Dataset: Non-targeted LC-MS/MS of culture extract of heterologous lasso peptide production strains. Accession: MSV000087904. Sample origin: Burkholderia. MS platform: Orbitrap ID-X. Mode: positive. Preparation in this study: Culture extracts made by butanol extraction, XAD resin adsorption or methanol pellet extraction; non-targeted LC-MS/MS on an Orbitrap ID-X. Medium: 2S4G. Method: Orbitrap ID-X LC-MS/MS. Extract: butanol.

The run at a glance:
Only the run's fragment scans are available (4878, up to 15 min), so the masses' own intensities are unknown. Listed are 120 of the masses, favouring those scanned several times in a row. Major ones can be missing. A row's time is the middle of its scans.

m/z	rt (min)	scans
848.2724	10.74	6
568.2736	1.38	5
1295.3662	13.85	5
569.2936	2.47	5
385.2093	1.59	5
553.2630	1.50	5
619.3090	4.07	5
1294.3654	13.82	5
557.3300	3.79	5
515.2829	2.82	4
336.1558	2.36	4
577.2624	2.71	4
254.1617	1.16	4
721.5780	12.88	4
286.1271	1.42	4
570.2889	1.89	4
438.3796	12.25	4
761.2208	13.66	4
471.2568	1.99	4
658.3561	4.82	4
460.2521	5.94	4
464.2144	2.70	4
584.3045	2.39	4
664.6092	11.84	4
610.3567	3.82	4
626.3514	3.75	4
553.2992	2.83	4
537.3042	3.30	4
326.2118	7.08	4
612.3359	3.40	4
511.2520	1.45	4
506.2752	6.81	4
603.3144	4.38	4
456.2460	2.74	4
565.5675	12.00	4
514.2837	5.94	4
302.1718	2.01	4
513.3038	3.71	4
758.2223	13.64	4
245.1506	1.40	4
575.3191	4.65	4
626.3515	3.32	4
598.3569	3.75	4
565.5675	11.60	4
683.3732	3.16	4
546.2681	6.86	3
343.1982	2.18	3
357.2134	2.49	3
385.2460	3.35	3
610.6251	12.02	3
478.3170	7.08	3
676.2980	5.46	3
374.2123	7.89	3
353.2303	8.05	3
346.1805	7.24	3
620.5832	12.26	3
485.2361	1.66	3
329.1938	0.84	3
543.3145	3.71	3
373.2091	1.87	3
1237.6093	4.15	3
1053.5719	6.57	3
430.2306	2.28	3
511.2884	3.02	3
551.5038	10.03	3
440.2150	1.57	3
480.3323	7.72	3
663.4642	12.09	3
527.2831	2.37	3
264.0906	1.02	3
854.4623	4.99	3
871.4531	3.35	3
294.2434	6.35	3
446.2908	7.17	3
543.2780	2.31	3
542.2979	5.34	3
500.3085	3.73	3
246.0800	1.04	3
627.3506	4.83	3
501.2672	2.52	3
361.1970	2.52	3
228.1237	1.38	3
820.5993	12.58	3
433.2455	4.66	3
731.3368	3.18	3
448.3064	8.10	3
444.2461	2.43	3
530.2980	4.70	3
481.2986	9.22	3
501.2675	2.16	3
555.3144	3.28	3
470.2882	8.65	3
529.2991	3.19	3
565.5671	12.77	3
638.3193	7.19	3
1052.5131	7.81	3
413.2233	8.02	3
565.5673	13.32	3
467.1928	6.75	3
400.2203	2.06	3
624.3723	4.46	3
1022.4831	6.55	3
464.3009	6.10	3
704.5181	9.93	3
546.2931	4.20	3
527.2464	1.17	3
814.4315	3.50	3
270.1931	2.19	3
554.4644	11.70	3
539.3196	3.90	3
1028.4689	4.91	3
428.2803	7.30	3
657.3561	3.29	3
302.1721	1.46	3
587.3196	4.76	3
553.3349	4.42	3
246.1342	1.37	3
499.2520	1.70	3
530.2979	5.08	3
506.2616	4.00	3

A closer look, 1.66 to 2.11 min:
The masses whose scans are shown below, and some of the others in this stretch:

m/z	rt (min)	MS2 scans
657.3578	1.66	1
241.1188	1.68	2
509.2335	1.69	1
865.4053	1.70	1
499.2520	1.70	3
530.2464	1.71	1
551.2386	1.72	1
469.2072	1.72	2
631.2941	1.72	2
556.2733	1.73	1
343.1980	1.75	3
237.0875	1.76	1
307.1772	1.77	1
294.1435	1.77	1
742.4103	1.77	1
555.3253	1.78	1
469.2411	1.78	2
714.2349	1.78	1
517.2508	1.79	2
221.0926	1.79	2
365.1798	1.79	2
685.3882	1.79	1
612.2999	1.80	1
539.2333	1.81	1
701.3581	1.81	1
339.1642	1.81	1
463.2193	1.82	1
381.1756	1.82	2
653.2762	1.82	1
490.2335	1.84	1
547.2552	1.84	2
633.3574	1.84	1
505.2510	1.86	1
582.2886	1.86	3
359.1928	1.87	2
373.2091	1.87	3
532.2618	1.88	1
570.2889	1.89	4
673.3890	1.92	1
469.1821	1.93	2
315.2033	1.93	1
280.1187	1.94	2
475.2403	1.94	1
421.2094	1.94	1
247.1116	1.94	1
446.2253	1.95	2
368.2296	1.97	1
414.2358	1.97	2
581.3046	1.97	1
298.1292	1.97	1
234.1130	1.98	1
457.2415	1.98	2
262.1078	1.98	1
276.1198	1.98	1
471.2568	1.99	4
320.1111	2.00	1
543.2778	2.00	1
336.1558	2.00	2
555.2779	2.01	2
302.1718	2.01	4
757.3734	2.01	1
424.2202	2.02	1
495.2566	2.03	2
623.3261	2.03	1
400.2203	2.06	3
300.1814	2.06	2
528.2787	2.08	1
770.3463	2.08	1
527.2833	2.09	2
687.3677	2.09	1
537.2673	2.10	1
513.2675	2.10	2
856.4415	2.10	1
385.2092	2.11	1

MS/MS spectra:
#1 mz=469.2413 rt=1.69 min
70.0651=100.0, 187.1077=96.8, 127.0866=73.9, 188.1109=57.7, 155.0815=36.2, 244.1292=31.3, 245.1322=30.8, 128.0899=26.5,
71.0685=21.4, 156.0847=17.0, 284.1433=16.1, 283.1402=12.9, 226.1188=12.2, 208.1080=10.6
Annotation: Tentatively CC(NC(=O)C1CCCN1C(=O)CNC(=O)C(C)NC(=O)C1CCCN1C(=O)CN)C(=O)O or a related isomer (C20H32N6O7, [M+H]+). Confidence 0.62. Class: Polypeptides.
Peak formulas, by exact mass: m/z 70.0651 C4H8N+; m/z 127.0866 C6H11N2O+; m/z 155.0815 C7H11N2O2+; m/z 187.1077 C8H15N2O3+; m/z 208.1080 C10H14N3O2+; m/z 226.1188 C10H16N3O3+; m/z 244.1292 C10H18N3O4+; m/z 283.1402 C12H19N4O4+

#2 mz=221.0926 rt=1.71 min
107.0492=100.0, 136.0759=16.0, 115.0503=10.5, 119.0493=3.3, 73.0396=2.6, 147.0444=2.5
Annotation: The ion is C11H13N2O3+. Confidence 1.00. Class: Carboxylic acids and derivatives.
Peak formulas, by exact mass: m/z 107.0492 C7H7O+; m/z 115.0503 C4H7N2O2+; m/z 136.0759 C8H10NO+ (loss of C3H3NO2)

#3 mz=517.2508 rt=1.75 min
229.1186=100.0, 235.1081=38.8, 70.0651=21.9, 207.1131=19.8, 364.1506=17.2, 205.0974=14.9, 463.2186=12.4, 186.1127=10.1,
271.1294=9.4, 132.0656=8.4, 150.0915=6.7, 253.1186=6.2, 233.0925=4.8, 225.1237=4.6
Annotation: Tentative formulas, best first: C22H37N4O10+ 0.18. Neutral losses: 3 H2O to 463.2186. Low-mass fragments fit 150.0915 C9H12NO+, 132.0656 C5H10NO3+, 70.0651 C4H8N+. Commonly read as 70.0651 (proline immonium), though other structures fit.

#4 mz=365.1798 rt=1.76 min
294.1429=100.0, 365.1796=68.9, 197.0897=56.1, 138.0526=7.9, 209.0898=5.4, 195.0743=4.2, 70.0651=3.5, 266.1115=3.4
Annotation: Likely formula C15H26N4O5 ([M+Na]+, ion C15H26N4NaO5+). Confidence 0.97. Class: Polypeptides.
Structure candidates for C15H26N4O5 [M+Na]+, most likely first: 0.22 CC(NC(=O)C1CCCN1C(=O)CNC(=O)C(N)C(C)C)C(=O)O (in silico); 0.78 not listed
Peak formulas, by exact mass: m/z 138.0526 C5H9NNaO2+; m/z 195.0743 C7H12N2NaO3+; m/z 197.0897 C7H14N2NaO3+; m/z 209.0898 C8H14N2NaO3+; m/z 294.1429 C12H21N3NaO4+ (loss of C3H5NO); m/z 365.1796 C15H26N4NaO5+ precursor

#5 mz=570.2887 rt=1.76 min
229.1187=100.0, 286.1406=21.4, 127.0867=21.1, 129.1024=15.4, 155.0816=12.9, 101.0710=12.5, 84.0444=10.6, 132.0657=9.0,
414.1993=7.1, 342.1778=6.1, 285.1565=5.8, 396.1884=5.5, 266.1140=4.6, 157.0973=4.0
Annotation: Likely formula C24H39N7O9 ([M+H]+, ion C24H40N7O9+). Confidence 0.99.
Peak formulas, by exact mass: m/z 84.0444 C4H6NO+; m/z 101.0710 C4H9N2O+; m/z 127.0867 C6H11N2O+; m/z 129.1024 C6H13N2O+; m/z 132.0657 C5H10NO3+; m/z 155.0816 C7H11N2O2+; m/z 157.0973 C7H13N2O2+; m/z 229.1187 C10H17N2O4+; m/z 285.1565 C12H21N4O4+; m/z 342.1778 C14H24N5O5+; m/z 396.1884 C17H26N5O6+; m/z 414.1993 C17H28N5O7+

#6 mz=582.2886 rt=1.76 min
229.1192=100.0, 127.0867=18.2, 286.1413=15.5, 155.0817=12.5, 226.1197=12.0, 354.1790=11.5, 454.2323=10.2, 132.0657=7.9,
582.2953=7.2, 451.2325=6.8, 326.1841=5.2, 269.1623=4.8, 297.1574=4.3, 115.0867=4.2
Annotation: Likely formula C25H39N7O9 ([M+H]+, ion C25H40N7O9+). This scan alone may not settle the call. Confidence 0.82.
Peak formulas, by exact mass: m/z 115.0867 C5H11N2O+; m/z 127.0867 C6H11N2O+; m/z 132.0657 C5H10NO3+; m/z 155.0817 C7H11N2O2+; m/z 226.1197 C10H16N3O3+; m/z 286.1413 C13H16N7O+; m/z 582.2953 C25H40N7O9+ precursor

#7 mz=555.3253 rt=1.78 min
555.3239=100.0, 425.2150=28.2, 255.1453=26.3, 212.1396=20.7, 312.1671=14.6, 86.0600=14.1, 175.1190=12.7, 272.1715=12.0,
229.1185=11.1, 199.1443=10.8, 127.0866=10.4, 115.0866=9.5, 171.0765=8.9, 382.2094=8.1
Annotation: Likely formula C24H42N8O7 ([M+H]+, ion C24H43N8O7+). Confidence 0.97. Class: Polypeptides.
Peak formulas, by exact mass: m/z 86.0600 C4H8NO+; m/z 115.0866 C5H11N2O+; m/z 127.0866 C6H11N2O+; m/z 171.0765 C7H11N2O3+; m/z 175.1190 C6H15N4O2+; m/z 199.1443 C10H19N2O2+; m/z 212.1396 C10H18N3O2+; m/z 229.1185 C10H17N2O4+; m/z 255.1453 C11H19N4O3+; m/z 272.1715 C11H22N5O3+; m/z 312.1671 C13H22N5O4+; m/z 382.2094 C17H28N5O5+; m/z 425.2150 C18H29N6O6+; m/z 555.3239 C24H43N8O7+ precursor

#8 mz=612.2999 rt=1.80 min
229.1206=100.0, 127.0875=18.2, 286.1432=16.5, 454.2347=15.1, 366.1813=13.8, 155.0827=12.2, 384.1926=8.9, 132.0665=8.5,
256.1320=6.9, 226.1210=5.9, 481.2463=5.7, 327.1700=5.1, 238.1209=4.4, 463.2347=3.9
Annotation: Likely formula C26H41N7O10 ([M+H]+, ion C26H42N7O10+). Confidence 0.96. Class: Polypeptides.
Peak formulas, by exact mass: m/z 127.0875 C6H11N2O+; m/z 132.0665 C5H10NO3+; m/z 229.1206 C11H13N6+; m/z 286.1432 C17H20NO3+; m/z 327.1700 C19H23N2O3+; m/z 384.1926 C21H26N3O4+

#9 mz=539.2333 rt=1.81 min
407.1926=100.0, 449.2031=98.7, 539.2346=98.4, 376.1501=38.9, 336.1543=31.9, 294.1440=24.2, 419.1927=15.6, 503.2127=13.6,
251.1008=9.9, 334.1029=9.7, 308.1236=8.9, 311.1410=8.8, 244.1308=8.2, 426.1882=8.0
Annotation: Neutral losses: 2 H2O to 503.2127, C8H13NO5 to 336.1543.

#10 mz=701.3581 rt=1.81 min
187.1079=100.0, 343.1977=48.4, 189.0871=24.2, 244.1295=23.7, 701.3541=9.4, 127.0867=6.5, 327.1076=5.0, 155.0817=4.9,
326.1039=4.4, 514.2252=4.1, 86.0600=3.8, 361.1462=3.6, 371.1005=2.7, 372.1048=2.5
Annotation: Tentative formulas, best first: C37H46FN8O5+ 0.25; C27H53N6O15+ 0.09. Low-mass fragments fit 127.0867 C6H11N2O+.

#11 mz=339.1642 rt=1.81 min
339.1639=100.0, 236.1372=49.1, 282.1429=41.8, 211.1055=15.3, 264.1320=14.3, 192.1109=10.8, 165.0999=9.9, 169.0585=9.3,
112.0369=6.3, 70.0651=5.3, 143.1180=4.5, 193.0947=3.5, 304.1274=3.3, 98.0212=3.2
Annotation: Likely formula C13H24N4O5 ([M+Na]+, ion C13H24N4NaO5+). Confidence 0.99. Class: Polypeptides.
Peak formulas, by exact mass: m/z 70.0651 C4H8N+; m/z 98.0212 C2H5NNaO2+; m/z 112.0369 C3H7NNaO2+; m/z 143.1180 C7H15N2O+; m/z 165.0999 C7H14N2NaO+; m/z 169.0585 C5H10N2NaO3+; m/z 192.1109 C8H15N3NaO+; m/z 193.0947 C8H14N2NaO2+; m/z 211.1055 C8H16N2NaO3+; m/z 236.1372 C10H19N3NaO2+; m/z 264.1320 C11H19N3NaO3+ (loss of C2H5NO2); m/z 282.1429 C11H21N3NaO4+ (loss of C2H3NO); m/z 339.1639 C13H24N4NaO5+ precursor

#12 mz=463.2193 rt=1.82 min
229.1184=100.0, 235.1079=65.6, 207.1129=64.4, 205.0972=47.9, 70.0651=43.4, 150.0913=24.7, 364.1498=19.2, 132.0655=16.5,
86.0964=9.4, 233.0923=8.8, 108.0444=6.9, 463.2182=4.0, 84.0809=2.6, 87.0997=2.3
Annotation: The ion is C22H31N4O7+. Confidence 0.93.
Peak formulas, by exact mass: m/z 70.0651 C4H8N+; m/z 86.0964 C5H12N+; m/z 108.0444 C6H6NO+; m/z 132.0655 C5H10NO3+; m/z 150.0913 C9H12NO+; m/z 205.0972 C11H13N2O2+; m/z 207.1129 C11H15N2O2+; m/z 229.1184 C10H17N2O4+; m/z 233.0923 C12H13N2O3+; m/z 235.1079 C12H15N2O3+; m/z 364.1498 C17H22N3O6+ (loss of C5H9NO); m/z 463.2182 C22H31N4O7+ precursor

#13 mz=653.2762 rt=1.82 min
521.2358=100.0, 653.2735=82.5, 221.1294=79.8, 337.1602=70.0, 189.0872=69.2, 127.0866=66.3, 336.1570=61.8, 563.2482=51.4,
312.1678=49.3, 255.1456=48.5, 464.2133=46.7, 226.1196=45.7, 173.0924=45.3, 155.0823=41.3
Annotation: Low-mass fragments fit 173.0924 C7H13N2O3+, 127.0866 C6H11N2O+.

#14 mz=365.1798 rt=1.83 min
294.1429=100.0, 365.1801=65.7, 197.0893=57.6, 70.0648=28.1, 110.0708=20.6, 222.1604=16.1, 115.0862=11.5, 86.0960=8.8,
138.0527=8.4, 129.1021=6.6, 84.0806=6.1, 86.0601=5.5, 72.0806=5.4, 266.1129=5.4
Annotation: Likely formula C15H26N4O5 ([M+Na]+, ion C15H26N4NaO5+). Confidence 0.90. Class: Polypeptides. This scan alone may not settle the call.
Structure candidates for C15H26N4O5 [M+Na]+, most likely first: 0.18 CC(NC(=O)C1CCCN1C(=O)CNC(=O)C(N)C(C)C)C(=O)O (in silico); 0.82 not listed
Peak formulas, by exact mass: m/z 70.0648 C4H8N+; m/z 72.0806 C4H10N+; m/z 84.0806 C5H10N+; m/z 86.0601 C4H8NO+; m/z 86.0960 C5H12N+; m/z 110.0708 C5H8N3+; m/z 115.0862 C5H11N2O+; m/z 129.1021 C6H13N2O+; m/z 138.0527 C5H9NNaO2+; m/z 197.0893 C7H14N2NaO3+; m/z 222.1604 C12H20N3O+; m/z 294.1429 C12H21N3NaO4+ (loss of C3H5NO); m/z 365.1801 C15H26N4NaO5+ precursor

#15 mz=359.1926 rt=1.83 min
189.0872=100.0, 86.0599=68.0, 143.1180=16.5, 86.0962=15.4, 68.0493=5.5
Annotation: Likely formula C15H26N4O6 ([M+H]+, ion C15H27N4O6+). Confidence 1.00. Class: Carboxylic acids and derivatives.
Structure candidates for C15H26N4O6 [M+H]+, most likely first: 0.10 CC(C)CC(NC(=O)CN)C(=O)N1CC(O)CC1C(=O)NCC(=O)O (in silico); 0.04 CCC(C)C(NC(=O)CN)C(=O)N1CC(O)CC1C(=O)NCC(=O)O (in silico); 0.86 not listed
Peak formulas, by exact mass: m/z 68.0493 C4H6N+; m/z 86.0599 C4H8NO+; m/z 86.0962 C5H12N+; m/z 143.1180 C7H15N2O+; m/z 189.0872 C7H13N2O4+

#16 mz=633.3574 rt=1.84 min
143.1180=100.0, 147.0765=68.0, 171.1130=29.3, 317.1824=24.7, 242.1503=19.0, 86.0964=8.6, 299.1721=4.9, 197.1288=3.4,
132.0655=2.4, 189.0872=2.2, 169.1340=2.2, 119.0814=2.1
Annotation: Elutes with scan 11, and together they fit one molecule, C13H24N4O5, as [M+Na]+ there and [2M+H]+ here. So this ion is probably C26H49N8O10+.
Peak formulas, by exact mass: m/z 86.0964 C5H12N+; m/z 143.1180 C7H15N2O+; m/z 147.0765 C5H11N2O3+; m/z 171.1130 C8H15N2O2+; m/z 242.1503 C11H20N3O3+

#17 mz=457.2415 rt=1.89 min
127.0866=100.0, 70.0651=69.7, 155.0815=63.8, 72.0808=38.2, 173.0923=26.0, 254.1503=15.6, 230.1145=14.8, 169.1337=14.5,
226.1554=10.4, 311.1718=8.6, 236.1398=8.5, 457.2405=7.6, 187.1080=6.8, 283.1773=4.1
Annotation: Ion formula probably C19H33N6O7+. Confidence 0.65.
Structure candidates for C19H32N6O7 [M+H]+, most likely first: 0.09 CC(C)C(N)C(=O)NC(CCC(N)=O)C(=O)N1CCCC1C(=O)NCC(=O)NCC(=O)O; 0.04 CC(N)C(=O)NCC(=O)N1CCCC1C(=O)NC(C(=O)NC(CC(N)=O)C(=O)O)C(C)C (in silico); 0.03 CC(NC(=O)C(CC(N)=O)NC(=O)C1CCCN1C(=O)CNC(=O)C(N)C(C)C)C(=O)O (in silico); 0.84 not listed
Peak formulas, by exact mass: m/z 70.0651 C4H8N+; m/z 72.0808 C4H10N+; m/z 127.0866 C6H11N2O+; m/z 155.0815 C7H11N2O2+; m/z 169.1337 C9H17N2O+; m/z 173.0923 C7H13N2O3+; m/z 187.1080 C8H15N2O3+; m/z 226.1554 C11H20N3O2+; m/z 230.1145 C9H16N3O4+; m/z 236.1398 C12H18N3O2+; m/z 254.1503 C12H20N3O3+; m/z 283.1773 C13H23N4O3+; m/z 311.1718 C14H23N4O4+; m/z 457.2405 C19H33N6O7+ precursor

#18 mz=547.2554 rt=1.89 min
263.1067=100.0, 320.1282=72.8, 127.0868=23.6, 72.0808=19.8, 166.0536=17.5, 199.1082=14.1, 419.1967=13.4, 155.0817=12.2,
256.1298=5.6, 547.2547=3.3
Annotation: Ion formula probably C22H39N6O8S+. Another ion of the same compound would help confirm this. Confidence 0.63.
Peak formulas, by exact mass: m/z 72.0808 C4H10N+; m/z 127.0868 C6H11N2O+; m/z 155.0817 C7H11N2O2+; m/z 166.0536 C5H12NO3S+; m/z 199.1082 C9H15N2O3+; m/z 256.1298 C11H18N3O4+; m/z 419.1967 C17H31N4O6S+; m/z 547.2547 C22H39N6O8S+ precursor

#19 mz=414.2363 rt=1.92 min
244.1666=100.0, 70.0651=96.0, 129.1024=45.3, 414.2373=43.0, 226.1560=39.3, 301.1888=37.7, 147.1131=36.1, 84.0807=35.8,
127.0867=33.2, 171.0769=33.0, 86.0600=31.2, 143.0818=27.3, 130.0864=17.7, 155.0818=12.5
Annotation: Tentatively NCCCCC(NC(=O)C1CCCN1C(=O)CNC(=O)C1CC(O)CN1)C(=O)O or a related isomer (C18H31N5O6, [M+H]+). Confidence 0.64. Class: Polypeptides.
Peak formulas, by exact mass: m/z 70.0651 C4H8N+; m/z 84.0807 C5H10N+; m/z 86.0600 C4H8NO+; m/z 127.0867 C6H11N2O+; m/z 129.1024 C6H13N2O+; m/z 130.0864 C6H12NO2+; m/z 143.0818 C6H11N2O2+; m/z 147.1131 C6H15N2O2+; m/z 155.0818 C7H11N2O2+; m/z 171.0769 C7H11N2O3+; m/z 226.1560 C11H20N3O2+; m/z 244.1666 C11H22N3O3+; m/z 414.2373 C18H32N5O6+ precursor

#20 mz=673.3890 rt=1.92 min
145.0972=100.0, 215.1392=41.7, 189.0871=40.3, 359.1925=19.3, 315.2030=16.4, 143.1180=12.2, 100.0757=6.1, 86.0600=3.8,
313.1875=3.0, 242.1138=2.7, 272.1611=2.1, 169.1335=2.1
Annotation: Ion formula probably C29H53N8O10+. Another ion of the same compound would help confirm this. Confidence 0.66.
Peak formulas, by exact mass: m/z 100.0757 C5H10NO+; m/z 143.1180 C7H15N2O+; m/z 145.0972 C6H13N2O2+; m/z 189.0871 C7H13N2O4+; m/z 215.1392 C10H19N2O3+

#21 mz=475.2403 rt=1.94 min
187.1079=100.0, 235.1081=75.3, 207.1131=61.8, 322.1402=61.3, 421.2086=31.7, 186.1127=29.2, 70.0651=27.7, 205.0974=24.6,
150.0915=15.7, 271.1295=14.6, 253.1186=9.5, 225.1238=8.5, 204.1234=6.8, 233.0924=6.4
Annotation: Tentative formulas, best first: C20H35N4O9+ 0.24. Neutral losses: 3 H2O to 421.2086. Low-mass fragments fit 150.0915 C9H12NO+, 70.0651 C4H8N+. Commonly read as 70.0651 (proline immonium), though other structures fit.

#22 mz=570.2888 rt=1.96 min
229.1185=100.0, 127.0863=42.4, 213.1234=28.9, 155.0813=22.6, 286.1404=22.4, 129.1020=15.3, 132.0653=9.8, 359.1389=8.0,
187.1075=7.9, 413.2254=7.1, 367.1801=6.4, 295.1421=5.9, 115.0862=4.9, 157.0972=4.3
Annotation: Likely formula C24H39N7O9 ([M+H]+, ion C24H40N7O9+). Confidence 0.87. Class: Polypeptides. This scan alone may not settle the call.
Peak formulas, by exact mass: m/z 115.0862 C5H11N2O+; m/z 127.0863 C6H11N2O+; m/z 129.1020 C6H13N2O+; m/z 132.0653 C5H10NO3+; m/z 155.0813 C7H11N2O2+; m/z 157.0972 C7H13N2O2+; m/z 187.1075 C8H15N2O3+; m/z 213.1234 C10H17N2O3+; m/z 229.1185 C10H17N2O4+; m/z 413.2254 C15H33N4O9+

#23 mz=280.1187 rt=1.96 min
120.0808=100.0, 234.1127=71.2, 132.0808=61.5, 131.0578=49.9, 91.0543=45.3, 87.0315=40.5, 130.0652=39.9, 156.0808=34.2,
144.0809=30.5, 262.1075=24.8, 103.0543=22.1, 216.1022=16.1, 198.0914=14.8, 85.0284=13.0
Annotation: The ion is C14H18NO5+. Confidence 1.00.
Peak formulas, by exact mass: m/z 85.0284 C4H5O2+; m/z 91.0543 C7H7+; m/z 103.0543 C8H7+; m/z 120.0808 C8H10N+; m/z 130.0652 C9H8N+; m/z 132.0808 C9H10N+; m/z 144.0809 C10H10N+; m/z 156.0808 C11H10N+; m/z 198.0914 C13H12NO+; m/z 216.1022 C13H14NO2+ (loss of CH2O2 + H2O); m/z 234.1127 C13H16NO3+ (loss of CH2O2); m/z 262.1075 C14H16NO4+ (loss of H2O)

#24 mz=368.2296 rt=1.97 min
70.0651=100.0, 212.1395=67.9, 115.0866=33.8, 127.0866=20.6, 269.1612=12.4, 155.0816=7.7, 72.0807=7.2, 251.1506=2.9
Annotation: Likely formula C17H29N5O4 ([M+H]+, ion C17H30N5O4+). Confidence 0.99.
Structure candidates for C17H29N5O4 [M+H]+, most likely first: 0.17 CC(C)C(N)C(=O)NCC(=O)N1CCCC1C(=O)N1CCCC1C(N)=O (in silico); 0.83 not listed
Peak formulas, by exact mass: m/z 70.0651 C4H8N+; m/z 72.0807 C4H10N+; m/z 115.0866 C5H11N2O+; m/z 127.0866 C6H11N2O+; m/z 155.0816 C7H11N2O2+; m/z 212.1395 C10H18N3O2+; m/z 269.1612 C12H21N4O3+ (loss of C5H9NO)

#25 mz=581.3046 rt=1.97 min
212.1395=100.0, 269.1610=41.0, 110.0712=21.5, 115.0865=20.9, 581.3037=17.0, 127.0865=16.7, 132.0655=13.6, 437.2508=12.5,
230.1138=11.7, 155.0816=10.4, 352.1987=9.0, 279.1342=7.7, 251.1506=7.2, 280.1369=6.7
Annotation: Tentative formulas, best first: C25H41N8O8+ 0.13. Low-mass fragments fit 155.0816 C7H11N2O2+, 132.0655 C5H10NO3+, 127.0865 C6H11N2O+, 115.0865 C5H11N2O+, 110.0712 C5H8N3+. Commonly read as 110.0712 (histidine immonium), though other structures fit.

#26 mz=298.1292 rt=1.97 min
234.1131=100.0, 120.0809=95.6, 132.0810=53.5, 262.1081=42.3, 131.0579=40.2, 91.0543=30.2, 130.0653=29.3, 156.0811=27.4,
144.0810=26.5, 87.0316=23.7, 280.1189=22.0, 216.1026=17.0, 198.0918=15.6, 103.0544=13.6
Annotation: Likely formula C14H19NO6 ([M+H]+, ion C14H20NO6+). Confidence 0.98. Class: Carboxylic acids and derivatives.
Structure candidates for C14H19NO6 [M+H]+, most likely first: 0.28 O=C(O)C(Cc1ccccc1)NCC1(O)OCC(O)C1O; 0.05 O=CC(NC(Cc1ccccc1)C(=O)O)C(O)C(O)CO (in silico); 0.03 O=C(O)C(Cc1ccccc1)N=CC(O)C(O)C(O)CO (in silico); 0.64 not listed
Peak formulas, by exact mass: m/z 91.0543 C7H7+; m/z 103.0544 C8H7+; m/z 120.0809 C8H10N+; m/z 130.0653 C9H8N+; m/z 132.0810 C9H10N+; m/z 144.0810 C10H10N+; m/z 156.0811 C11H10N+; m/z 198.0918 C13H12NO+; m/z 216.1026 C13H14NO2+; m/z 234.1131 C13H16NO3+ (loss of CH2O2 + H2O); m/z 262.1081 C14H16NO4+ (loss of 2 H2O); m/z 280.1189 C14H18NO5+ (loss of H2O)

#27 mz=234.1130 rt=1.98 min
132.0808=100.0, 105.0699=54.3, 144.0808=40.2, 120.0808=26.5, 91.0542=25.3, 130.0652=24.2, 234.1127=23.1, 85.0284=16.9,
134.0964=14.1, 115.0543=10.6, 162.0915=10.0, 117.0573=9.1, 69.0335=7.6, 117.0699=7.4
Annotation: The ion is C13H16NO3+. Confidence 1.00.
Peak formulas, by exact mass: m/z 69.0335 C4H5O+; m/z 85.0284 C4H5O2+; m/z 91.0542 C7H7+; m/z 105.0699 C8H9+; m/z 115.0543 C9H7+; m/z 117.0699 C9H9+; m/z 120.0808 C8H10N+; m/z 130.0652 C9H8N+; m/z 132.0808 C9H10N+; m/z 134.0964 C9H12N+; m/z 144.0808 C10H10N+ (loss of C3H6O3); m/z 162.0915 C10H12NO+ (loss of C3H4O2); m/z 234.1127 C13H16NO3+ precursor

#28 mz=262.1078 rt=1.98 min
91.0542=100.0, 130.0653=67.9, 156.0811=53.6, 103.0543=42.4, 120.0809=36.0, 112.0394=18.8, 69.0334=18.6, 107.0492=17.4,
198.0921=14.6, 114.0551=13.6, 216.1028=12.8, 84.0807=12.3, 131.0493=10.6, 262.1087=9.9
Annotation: Comes out with scan 26, and together they fit one molecule, C14H19NO6, as [M+H]+ there and [M+H-2H2O]+ here. That would make the ion C14H16NO4+.
Peak formulas, by exact mass: m/z 69.0334 C4H5O+; m/z 84.0807 C5H10N+; m/z 91.0542 C7H7+; m/z 103.0543 C8H7+; m/z 107.0492 C7H7O+; m/z 112.0394 C5H6NO2+; m/z 114.0551 C5H8NO2+; m/z 120.0809 C8H10N+; m/z 130.0653 C9H8N+; m/z 131.0493 C9H7O+; m/z 156.0811 C11H10N+; m/z 198.0921 C13H12NO+ (loss of CH2O2 + H2O); m/z 216.1028 C13H14NO2+ (loss of CH2O2); m/z 262.1087 C14H16NO4+ precursor

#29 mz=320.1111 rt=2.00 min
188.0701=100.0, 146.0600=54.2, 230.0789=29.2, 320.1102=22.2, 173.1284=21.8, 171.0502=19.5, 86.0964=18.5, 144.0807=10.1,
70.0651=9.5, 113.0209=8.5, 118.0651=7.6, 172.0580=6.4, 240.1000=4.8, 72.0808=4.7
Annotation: Appears at about the same time as scan 26, and together they fit one molecule, C14H19NO6, as [M+H]+ there and [M+Na]+ here. [M+Na]+ of C14H19NO6; best candidate, uncertain: O=C(O)C(Cc1ccccc1)NCC(=O)C(O)C(O)CO. Confidence 0.65. Class: Carboxylic acids and derivatives.
Structure candidates for C14H19NO6 [M+Na]+, most likely first: 0.65 O=C(O)C(Cc1ccccc1)NCC(=O)C(O)C(O)CO; 0.03 O=C(O)C(Cc1ccccc1)NC1OC(CO)C(O)C1O; 0.03 O=C(O)C(Cc1ccccc1)NCC1(O)OCC(O)C1O; 0.29 not listed
Peak formulas, by exact mass: m/z 70.0651 C4H8N+; m/z 72.0808 C4H10N+; m/z 86.0964 C5H12N+; m/z 113.0209 C3H6NaO3+; m/z 118.0651 C8H8N+; m/z 144.0807 C10H10N+; m/z 146.0600 C9H8NO+; m/z 172.0580 C5H11NNaO4+; m/z 188.0701 C11H10NO2+; m/z 230.0789 C11H13NNaO3+ (loss of C3H6O3); m/z 240.1000 C13H15NNaO2+ (loss of CH4O4); m/z 320.1102 C14H19NNaO6+ precursor

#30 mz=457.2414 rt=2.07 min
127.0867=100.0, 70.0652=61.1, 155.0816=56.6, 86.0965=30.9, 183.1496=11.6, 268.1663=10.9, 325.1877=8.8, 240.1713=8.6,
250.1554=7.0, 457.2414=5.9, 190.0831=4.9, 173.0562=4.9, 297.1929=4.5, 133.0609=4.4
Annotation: Ion formula probably C19H33N6O7+. This spectrum alone may not be enough to confirm it. Confidence 0.54.
Peak formulas, by exact mass: m/z 70.0652 C4H8N+; m/z 86.0965 C5H12N+; m/z 127.0867 C6H11N2O+; m/z 133.0609 C4H9N2O3+; m/z 155.0816 C7H11N2O2+; m/z 183.1496 C10H19N2O+; m/z 190.0831 C6H12N3O4+; m/z 240.1713 C12H22N3O2+; m/z 250.1554 C13H20N3O2+; m/z 268.1663 C13H22N3O3+; m/z 297.1929 C14H25N4O3+; m/z 325.1877 C15H25N4O4+; m/z 457.2414 C19H33N6O7+ precursor

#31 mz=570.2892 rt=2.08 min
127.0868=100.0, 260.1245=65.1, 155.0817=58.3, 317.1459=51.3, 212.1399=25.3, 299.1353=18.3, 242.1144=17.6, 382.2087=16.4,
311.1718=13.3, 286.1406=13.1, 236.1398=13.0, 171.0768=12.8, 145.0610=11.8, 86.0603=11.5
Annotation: Ion formula probably C24H40N7O9+. Confidence 0.56.
Peak formulas, by exact mass: m/z 86.0603 C4H8NO+; m/z 127.0868 C6H11N2O+; m/z 145.0610 C5H9N2O3+; m/z 155.0817 C7H11N2O2+; m/z 171.0768 C7H11N2O3+; m/z 212.1399 C10H18N3O2+; m/z 236.1398 C12H18N3O2+; m/z 299.1353 C12H19N4O5+; m/z 311.1718 C14H23N4O4+; m/z 317.1459 C12H21N4O6+

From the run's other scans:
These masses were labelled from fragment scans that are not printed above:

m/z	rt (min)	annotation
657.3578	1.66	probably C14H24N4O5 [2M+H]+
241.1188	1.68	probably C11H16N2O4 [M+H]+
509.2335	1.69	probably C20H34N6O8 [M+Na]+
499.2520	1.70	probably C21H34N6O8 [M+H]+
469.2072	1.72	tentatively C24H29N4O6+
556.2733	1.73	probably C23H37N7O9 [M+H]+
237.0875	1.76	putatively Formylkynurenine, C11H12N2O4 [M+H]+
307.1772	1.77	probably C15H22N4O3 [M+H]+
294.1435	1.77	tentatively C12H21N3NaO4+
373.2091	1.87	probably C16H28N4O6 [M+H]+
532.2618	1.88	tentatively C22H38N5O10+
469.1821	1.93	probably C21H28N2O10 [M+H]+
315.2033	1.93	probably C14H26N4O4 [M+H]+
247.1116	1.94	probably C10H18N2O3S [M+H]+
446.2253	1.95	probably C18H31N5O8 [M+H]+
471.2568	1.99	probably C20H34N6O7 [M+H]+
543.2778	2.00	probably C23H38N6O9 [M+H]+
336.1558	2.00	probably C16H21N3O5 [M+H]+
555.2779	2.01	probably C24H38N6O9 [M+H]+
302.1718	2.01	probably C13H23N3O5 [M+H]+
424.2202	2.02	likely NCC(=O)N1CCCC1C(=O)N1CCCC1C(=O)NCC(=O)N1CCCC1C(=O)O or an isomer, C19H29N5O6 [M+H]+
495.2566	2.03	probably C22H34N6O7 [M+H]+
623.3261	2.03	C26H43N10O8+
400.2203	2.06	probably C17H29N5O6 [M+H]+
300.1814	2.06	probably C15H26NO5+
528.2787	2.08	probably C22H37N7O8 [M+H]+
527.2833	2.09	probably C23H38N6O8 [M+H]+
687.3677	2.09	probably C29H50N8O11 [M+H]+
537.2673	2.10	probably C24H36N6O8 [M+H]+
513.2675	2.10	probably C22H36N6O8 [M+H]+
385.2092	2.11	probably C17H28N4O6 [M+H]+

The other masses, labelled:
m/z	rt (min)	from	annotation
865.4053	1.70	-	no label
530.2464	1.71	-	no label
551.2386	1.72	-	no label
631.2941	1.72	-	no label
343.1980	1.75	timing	probably [M+H]+ of the molecule that gives 365.1798 (C15H26N4O5)
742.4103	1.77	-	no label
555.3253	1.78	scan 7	probably C24H42N8O7 [M+H]+
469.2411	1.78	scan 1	tentatively CC(NC(=O)C1CCCN1C(=O)CNC(=O)C(C)NC(=O)C1CCCN1C(=O)CN)C(=O)O or an isomer, C20H32N6O7 [M+H]+
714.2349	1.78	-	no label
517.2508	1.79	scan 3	no label
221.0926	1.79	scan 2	C11H13N2O3+
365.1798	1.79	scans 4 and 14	probably C15H26N4O5 [M+Na]+
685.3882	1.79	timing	probably [2M+H]+ of the molecule that gives 365.1798 (C15H26N4O5)
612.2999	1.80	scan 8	probably C26H41N7O10 [M+H]+
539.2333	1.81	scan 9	no label
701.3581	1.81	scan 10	no label
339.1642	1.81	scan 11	probably C13H24N4O5 [M+Na]+
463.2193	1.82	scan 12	C22H31N4O7+
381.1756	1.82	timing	probably [M+Na]+ of the molecule that gives 359.1928 (C15H26N4O6)
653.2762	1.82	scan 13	no label
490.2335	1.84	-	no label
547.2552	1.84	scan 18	tentatively C22H39N6O8S+
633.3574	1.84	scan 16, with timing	probably [2M+H]+ of the molecule that gives 339.1642 (C13H24N4O5)
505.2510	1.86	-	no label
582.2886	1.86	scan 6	probably C25H39N7O9 [M+H]+
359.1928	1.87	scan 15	probably C15H26N4O6 [M+H]+
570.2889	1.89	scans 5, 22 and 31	probably C24H39N7O9 [M+H]+
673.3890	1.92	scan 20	tentatively C29H53N8O10+
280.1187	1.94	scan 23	C14H18NO5+
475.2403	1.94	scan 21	no label
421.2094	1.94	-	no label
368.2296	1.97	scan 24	probably C17H29N5O4 [M+H]+
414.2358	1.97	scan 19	tentatively NCCCCC(NC(=O)C1CCCN1C(=O)CNC(=O)C1CC(O)CN1)C(=O)O or an isomer, C18H31N5O6 [M+H]+
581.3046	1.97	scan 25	no label
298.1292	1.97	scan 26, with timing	probably [M+H]+ of the molecule that gives 320.1111 (tentatively O=C(O)C(Cc1ccccc1)NCC(=O)C(O)C(O)CO)
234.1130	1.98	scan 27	C13H16NO3+
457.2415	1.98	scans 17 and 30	tentatively C19H33N6O7+
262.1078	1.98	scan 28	C14H16NO4+
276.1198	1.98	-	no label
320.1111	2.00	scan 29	tentatively O=C(O)C(Cc1ccccc1)NCC(=O)C(O)C(O)CO, C14H19NO6 [M+Na]+
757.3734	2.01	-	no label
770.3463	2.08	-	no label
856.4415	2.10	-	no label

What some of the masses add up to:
- At 1.79 min, 3 masses probably come from one molecule, C15H26N4O5: 365.1798 [M+Na]+, 343.1980 [M+H]+ and 685.3882 [2M+H]+.
- At 1.81 min, 2 masses probably come from one molecule, C13H24N4O5: 339.1642 [M+Na]+ and 633.3574 [2M+H]+.
- At 1.87 min, 2 masses probably come from one molecule, C15H26N4O6: 359.1928 [M+H]+ and 381.1756 [M+Na]+.
- At 2.00 min, 2 masses probably come from one molecule, tentatively O=C(O)C(Cc1ccccc1)NCC(=O)C(O)C(O)CO (C14H19NO6): 320.1111 [M+Na]+ and 298.1292 [M+H]+.